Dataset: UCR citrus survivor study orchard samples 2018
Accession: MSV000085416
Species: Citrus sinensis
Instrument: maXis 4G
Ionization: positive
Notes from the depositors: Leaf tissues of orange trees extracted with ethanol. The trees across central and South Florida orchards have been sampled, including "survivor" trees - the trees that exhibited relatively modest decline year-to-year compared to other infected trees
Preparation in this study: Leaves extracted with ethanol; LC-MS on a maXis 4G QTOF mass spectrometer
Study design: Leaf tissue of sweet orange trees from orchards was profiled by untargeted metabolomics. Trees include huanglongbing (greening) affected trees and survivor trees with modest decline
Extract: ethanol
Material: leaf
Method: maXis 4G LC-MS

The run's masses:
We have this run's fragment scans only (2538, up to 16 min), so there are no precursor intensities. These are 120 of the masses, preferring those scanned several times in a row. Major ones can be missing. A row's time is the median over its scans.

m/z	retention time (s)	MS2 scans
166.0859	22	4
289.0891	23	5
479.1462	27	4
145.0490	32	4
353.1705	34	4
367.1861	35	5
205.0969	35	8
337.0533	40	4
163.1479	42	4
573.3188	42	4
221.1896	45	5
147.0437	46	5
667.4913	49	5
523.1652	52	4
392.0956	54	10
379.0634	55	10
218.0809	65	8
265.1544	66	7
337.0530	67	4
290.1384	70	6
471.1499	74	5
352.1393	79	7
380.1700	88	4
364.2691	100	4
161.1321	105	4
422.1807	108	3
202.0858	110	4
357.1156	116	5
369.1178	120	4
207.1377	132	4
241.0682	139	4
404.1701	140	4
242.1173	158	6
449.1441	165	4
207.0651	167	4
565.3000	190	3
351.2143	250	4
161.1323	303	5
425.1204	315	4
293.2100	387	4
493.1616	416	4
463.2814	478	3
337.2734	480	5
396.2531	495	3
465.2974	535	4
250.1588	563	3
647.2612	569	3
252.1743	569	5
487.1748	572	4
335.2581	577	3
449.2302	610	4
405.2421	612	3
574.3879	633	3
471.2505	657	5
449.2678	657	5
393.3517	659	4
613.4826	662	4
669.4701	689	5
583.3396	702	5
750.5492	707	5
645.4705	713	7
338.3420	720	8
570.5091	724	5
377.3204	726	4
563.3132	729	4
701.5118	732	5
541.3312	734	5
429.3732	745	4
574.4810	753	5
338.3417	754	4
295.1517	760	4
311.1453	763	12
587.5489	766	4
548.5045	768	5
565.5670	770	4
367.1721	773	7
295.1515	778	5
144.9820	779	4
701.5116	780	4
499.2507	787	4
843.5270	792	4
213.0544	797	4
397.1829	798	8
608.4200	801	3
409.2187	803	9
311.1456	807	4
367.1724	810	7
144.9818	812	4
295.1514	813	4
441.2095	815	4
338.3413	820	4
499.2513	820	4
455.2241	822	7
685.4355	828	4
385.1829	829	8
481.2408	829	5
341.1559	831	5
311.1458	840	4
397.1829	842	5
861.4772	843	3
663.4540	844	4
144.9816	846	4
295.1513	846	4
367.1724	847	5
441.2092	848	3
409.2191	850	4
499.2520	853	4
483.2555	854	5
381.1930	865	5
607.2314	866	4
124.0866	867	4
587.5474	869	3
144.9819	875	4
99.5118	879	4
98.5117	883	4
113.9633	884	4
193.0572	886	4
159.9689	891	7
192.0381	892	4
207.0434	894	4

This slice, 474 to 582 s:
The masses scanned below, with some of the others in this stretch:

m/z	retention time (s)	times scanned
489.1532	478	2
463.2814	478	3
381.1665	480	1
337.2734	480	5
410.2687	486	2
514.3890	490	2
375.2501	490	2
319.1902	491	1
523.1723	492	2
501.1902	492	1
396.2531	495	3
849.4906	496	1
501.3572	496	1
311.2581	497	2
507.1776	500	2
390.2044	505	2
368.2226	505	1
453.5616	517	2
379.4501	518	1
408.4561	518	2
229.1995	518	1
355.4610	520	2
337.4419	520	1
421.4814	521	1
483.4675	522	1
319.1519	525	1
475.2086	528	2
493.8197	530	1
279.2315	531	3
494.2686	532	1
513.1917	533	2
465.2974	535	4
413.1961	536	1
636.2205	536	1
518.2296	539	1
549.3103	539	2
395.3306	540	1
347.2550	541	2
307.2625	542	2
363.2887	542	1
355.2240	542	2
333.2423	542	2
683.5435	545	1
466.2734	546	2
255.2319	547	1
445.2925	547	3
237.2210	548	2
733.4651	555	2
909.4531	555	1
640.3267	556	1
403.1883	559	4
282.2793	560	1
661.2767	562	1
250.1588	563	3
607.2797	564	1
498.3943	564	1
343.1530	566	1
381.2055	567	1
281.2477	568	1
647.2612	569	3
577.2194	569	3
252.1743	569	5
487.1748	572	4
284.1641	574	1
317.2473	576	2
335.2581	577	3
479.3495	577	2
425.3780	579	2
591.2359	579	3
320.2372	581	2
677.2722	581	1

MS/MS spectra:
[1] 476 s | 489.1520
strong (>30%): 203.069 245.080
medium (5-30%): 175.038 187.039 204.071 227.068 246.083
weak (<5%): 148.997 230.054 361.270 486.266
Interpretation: The ion is C28H25O8+. Likely class: Coumarins and derivatives.
Peak assignments: 175.038 C10H7O3+; 187.039 C11H7O3+; 203.069 C12H11O3+; 227.068 C14H11O3+; 245.080 C14H13O4+

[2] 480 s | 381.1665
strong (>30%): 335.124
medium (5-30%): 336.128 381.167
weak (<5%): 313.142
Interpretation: Likely formula C21H26O5 ([M+Na]+, ion C21H26NaO5+).
Peak assignments: 313.142 C19H21O4+; 335.124 C19H20NaO4+; 381.167 C21H26NaO5+ precursor

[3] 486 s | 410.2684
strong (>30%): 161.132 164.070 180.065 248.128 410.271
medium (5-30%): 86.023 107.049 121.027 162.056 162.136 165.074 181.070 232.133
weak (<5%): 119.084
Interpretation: Formula C26H35NO3 ([M+H]+), rings plus double bonds: 10. No structure assigned.
Peak assignments: 86.023 C3H4NO2+; 107.049 C7H7O+; 119.084 C9H11+; 121.027 C7H5O2+; 161.132 C12H17+; 164.070 C9H10NO2+; 180.065 C9H10NO3+; 232.133 C14H18NO2+; 248.128 C14H18NO3+; 410.271 C26H36NO3+ precursor

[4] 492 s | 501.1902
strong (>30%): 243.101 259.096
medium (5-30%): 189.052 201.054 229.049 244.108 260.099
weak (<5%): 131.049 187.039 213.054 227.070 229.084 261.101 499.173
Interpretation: Tentative composition C30H29O7+.
Peak assignments: 201.054 C12H9O3+; 227.070 C14H11O3+; 229.049 C13H9O4+; 229.084 C14H13O3+; 243.101 C15H15O3+; 259.096 C15H15O4+

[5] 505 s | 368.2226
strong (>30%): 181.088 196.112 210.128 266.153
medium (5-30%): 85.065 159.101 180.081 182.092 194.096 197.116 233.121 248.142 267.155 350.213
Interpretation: The ion is C23H30NO3+.
Peak assignments: 85.065 C5H9O+; 159.101 C8H15O3+; 181.088 C13H11N+•; 194.096 C14H12N+; 248.142 C18H18N+; 266.153 C18H20NO+

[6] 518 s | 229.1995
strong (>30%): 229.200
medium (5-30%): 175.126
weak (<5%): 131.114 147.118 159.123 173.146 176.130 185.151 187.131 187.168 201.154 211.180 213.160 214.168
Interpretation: Small ions: 159.123 C6H15N4O+.

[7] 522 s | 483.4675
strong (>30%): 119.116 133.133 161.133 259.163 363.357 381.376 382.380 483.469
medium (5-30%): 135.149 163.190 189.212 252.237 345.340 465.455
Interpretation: Losses from the precursor: H2O to 465.455. Small ions: 133.133 C6H17N2O+.

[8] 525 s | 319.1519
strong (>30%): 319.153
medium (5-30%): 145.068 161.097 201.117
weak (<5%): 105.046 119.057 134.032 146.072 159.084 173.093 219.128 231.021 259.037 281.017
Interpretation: Losses from the precursor: C6H10O4 to 173.093.

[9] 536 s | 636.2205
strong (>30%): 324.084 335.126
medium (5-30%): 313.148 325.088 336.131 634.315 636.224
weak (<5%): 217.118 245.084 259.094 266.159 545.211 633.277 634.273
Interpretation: Ranked ion formulas (unconfirmed): C29H38N3O11S+, score 0.10.

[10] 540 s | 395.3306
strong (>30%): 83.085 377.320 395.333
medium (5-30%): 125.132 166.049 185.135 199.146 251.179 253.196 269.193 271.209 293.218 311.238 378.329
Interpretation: Losses from the precursor: H2O to 377.320. Small ions: 125.132 C9H17+, 83.085 C6H11+.

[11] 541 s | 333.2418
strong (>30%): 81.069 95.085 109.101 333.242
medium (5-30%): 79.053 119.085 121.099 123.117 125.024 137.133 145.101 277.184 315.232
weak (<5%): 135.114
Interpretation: Likely formula C21H32O3 ([M+H]+, ion C21H33O3+).
Peak assignments: 81.069 C6H9+; 95.085 C7H11+; 109.101 C8H13+; 119.085 C9H11+; 123.117 C9H15+; 125.024 C6H5O3+; 145.101 C11H13+; 315.232 C21H31O2+; 333.242 C21H33O3+ precursor

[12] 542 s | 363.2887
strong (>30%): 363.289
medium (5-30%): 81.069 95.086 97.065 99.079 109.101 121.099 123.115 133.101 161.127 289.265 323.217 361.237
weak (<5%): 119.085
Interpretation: Tentative composition C23H39O3+.

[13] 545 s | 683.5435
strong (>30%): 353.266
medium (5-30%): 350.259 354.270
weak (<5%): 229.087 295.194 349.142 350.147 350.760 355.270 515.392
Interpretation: The ion is C38H76NaO8+.

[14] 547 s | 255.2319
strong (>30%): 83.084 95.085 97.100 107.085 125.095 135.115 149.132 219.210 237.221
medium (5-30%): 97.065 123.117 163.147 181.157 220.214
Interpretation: The ion is C16H31O2+.
Peak assignments: 83.084 C6H11+; 95.085 C7H11+; 97.065 C6H9O+; 97.100 C7H13+; 107.085 C8H11+; 125.095 C8H13O+; 219.210 C16H27+; 237.221 C16H29O+

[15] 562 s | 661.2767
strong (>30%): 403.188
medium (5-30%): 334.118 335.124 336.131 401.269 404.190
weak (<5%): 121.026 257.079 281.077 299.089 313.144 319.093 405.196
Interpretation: Likely formula C39H42O8 ([M+Na]+, ion C39H42NaO8+).
Peak assignments: 281.077 C15H14NaO4+; 299.089 C17H15O5+; 334.118 C21H18O4+•; 335.124 C19H20NaO4+; 403.188 C26H27O4+

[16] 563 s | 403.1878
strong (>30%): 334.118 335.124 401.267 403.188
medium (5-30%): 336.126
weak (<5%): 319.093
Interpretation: Likely formula C24H28O4 ([M+Na]+, ion C24H28NaO4+).

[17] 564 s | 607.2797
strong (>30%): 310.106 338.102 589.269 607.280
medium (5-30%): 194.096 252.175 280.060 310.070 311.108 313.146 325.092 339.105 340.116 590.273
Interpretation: Tentative composition C37H39N2O6+.
Peak assignments: 194.096 C14H12N+; 252.175 C18H22N+; 280.060 C16H10NO4+; 310.070 C17H12NO5+; 310.106 C18H16NO4+; 338.102 C19H16NO5+; 340.116 C19H18NO5+; 589.269 C37H37N2O5+

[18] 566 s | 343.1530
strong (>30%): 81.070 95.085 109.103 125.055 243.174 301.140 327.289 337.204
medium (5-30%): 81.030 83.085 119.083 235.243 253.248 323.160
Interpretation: Tentative composition C20H23O5+. Much of the strong signal is not assigned to this ion.

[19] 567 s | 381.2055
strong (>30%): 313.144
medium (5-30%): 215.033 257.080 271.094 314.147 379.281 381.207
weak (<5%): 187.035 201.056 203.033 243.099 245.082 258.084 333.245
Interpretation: Tentative composition C24H29O4+. A better scan would help confirm this.

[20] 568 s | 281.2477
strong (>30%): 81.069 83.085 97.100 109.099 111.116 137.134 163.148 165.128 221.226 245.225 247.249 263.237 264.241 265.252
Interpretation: Tentatively the lipid FA 18:2 (C18H32O2, [M+H]+).
Peak assignments: 81.069 C6H9+; 83.085 C6H11+; 97.100 C7H13+; 111.116 C8H15+; 163.148 C12H19+; 221.226 C16H29+; 245.225 C18H29+; 263.237 C18H31O+

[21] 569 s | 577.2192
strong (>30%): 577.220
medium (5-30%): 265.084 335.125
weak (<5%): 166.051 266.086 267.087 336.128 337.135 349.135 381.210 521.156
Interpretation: Likely formula C34H34O7 ([M+Na]+, ion C34H34NaO7+). Likely class: Coumarins and derivatives.
Ranked candidates for C34H34O7 [M+Na]+: C=CC(C)(C)c1c2c3c(c4ccc(=O)oc14)OC(C)(C=Cc1c(OC)ccc4ccc(=O)oc14)CC3CC(C)(C)O2 (12%); C=CC(C)(C)c1c2c3c(c4ccc(=O)oc14)OC(C)(C=Cc1cc4ccc(=O)oc4cc1OC)CC3CC(C)(C)O2 (in silico) (7%); something else (81%)
Peak assignments: 265.084 C17H13O3+; 335.125 C19H20NaO4+; 577.220 C34H34NaO7+ precursor

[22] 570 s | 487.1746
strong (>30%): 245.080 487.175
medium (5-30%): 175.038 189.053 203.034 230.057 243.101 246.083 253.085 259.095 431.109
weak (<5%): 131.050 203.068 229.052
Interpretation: Likely formula C29H26O7 ([M+H]+, ion C29H27O7+). Likely class: Coumarins and derivatives.
Peak assignments: 175.038 C10H7O3+; 189.053 C11H9O3+; 243.101 C15H15O3+; 245.080 C14H13O4+; 253.085 C16H13O3+; 259.095 C15H15O4+; 431.109 C25H19O7+; 487.175 C29H27O7+ precursor

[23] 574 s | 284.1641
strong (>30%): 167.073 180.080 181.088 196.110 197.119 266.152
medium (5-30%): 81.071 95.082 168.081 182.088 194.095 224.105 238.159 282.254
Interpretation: Likely formula C18H21NO2 ([M+H]+, ion C18H22NO2+).
Peak assignments: 167.073 C12H9N+•; 168.081 C12H10N+; 180.080 C13H10N+; 181.088 C13H11N+•; 194.095 C14H12N+; 196.110 C14H14N+; 197.119 C14H15N+•; 238.159 C17H20N+; 266.152 C18H20NO+

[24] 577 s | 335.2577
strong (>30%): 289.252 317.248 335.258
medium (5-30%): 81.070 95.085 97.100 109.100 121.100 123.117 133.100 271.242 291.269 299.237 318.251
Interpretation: The ion is C21H35O3+.

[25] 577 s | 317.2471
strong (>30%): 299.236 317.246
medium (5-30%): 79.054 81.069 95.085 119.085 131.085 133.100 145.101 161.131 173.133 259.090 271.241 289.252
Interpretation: The ion is C21H33O2+.
Peak assignments: 79.054 C6H7+; 81.069 C6H9+; 95.085 C7H11+; 119.085 C9H11+; 131.085 C10H11+; 133.100 C10H13+; 145.101 C11H13+; 161.131 C12H17+; 271.241 C20H31+; 289.252 C20H33O+; 299.236 C21H31O+; 317.246 C21H33O2+ precursor

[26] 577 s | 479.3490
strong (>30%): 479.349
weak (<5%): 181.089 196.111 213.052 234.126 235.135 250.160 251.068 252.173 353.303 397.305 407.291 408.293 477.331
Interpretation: Tentative composition C30H48NaO3+. A better scan would help confirm this.

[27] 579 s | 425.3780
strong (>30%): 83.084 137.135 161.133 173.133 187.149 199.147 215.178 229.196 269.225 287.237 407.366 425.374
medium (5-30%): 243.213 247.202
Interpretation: Tentative composition C30H49O+.

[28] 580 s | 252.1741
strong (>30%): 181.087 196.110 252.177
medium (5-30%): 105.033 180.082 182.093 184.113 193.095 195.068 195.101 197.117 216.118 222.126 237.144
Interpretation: Losses from the precursor: C4H8 to 196.110.

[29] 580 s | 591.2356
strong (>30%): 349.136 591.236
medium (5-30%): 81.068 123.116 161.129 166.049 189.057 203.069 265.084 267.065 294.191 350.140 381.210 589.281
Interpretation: Ranked ion formulas (unconfirmed): C29H39N2O9S+, score 0.17. Small ions: 123.116 C9H15+.

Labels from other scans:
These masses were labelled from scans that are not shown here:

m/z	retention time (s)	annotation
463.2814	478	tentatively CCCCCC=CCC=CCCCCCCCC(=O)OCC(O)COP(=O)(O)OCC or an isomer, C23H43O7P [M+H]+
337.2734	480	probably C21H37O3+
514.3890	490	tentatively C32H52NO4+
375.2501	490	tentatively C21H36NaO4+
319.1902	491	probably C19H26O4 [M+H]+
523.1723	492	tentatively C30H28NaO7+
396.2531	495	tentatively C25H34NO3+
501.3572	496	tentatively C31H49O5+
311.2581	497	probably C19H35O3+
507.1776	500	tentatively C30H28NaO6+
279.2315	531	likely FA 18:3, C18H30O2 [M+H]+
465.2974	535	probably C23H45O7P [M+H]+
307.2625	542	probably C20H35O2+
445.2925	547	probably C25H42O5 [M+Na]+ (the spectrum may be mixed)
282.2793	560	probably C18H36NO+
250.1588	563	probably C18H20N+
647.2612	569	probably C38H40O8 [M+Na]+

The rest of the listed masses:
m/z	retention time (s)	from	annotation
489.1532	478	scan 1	C28H25O8+
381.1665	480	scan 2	probably C21H26O5 [M+Na]+
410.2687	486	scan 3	probably C26H35NO3 [M+H]+
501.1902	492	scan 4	tentatively C30H29O7+
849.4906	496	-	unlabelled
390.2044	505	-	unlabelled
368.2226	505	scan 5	C23H30NO3+
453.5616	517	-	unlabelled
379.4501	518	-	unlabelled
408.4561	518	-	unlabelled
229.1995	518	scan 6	unlabelled
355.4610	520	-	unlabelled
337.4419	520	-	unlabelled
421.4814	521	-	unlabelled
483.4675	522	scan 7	unlabelled
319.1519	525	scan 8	unlabelled
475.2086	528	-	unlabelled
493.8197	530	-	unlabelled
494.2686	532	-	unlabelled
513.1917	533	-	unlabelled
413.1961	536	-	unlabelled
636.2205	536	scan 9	unlabelled
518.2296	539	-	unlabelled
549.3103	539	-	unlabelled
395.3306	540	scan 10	unlabelled
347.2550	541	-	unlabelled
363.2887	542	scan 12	tentatively C23H39O3+
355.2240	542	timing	probably [M+Na]+ of the molecule that gives 333.2423 (C21H32O3)
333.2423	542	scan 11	probably C21H32O3 [M+H]+
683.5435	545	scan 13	C38H76NaO8+
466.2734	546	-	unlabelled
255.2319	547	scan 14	C16H31O2+
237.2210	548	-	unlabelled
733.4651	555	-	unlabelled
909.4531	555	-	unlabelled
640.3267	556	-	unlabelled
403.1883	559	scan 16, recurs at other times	probably C24H28O4 [M+Na]+ (perhaps background, or a peak's tail)
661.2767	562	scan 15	probably C39H42O8 [M+Na]+
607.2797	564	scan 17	tentatively C37H39N2O6+
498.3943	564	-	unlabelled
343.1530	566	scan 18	tentatively C20H23O5+ (the spectrum may be mixed)
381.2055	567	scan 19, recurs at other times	tentatively C24H29O4+ (perhaps background, or a peak's tail)
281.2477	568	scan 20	tentatively FA 18:2, C18H32O2 [M+H]+
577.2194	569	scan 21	probably C34H34O7 [M+Na]+
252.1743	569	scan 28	unlabelled
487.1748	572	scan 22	probably C29H26O7 [M+H]+
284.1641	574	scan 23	probably C18H21NO2 [M+H]+
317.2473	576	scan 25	C21H33O2+
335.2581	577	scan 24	probably C21H35O3+
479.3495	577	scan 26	tentatively C30H48NaO3+
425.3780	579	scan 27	tentatively C30H49O+
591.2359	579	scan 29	unlabelled
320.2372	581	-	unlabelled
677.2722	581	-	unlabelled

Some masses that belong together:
- At 542 s, 2 masses probably come from one molecule, C21H32O3: 333.2423 [M+H]+ and 355.2240 [M+Na]+.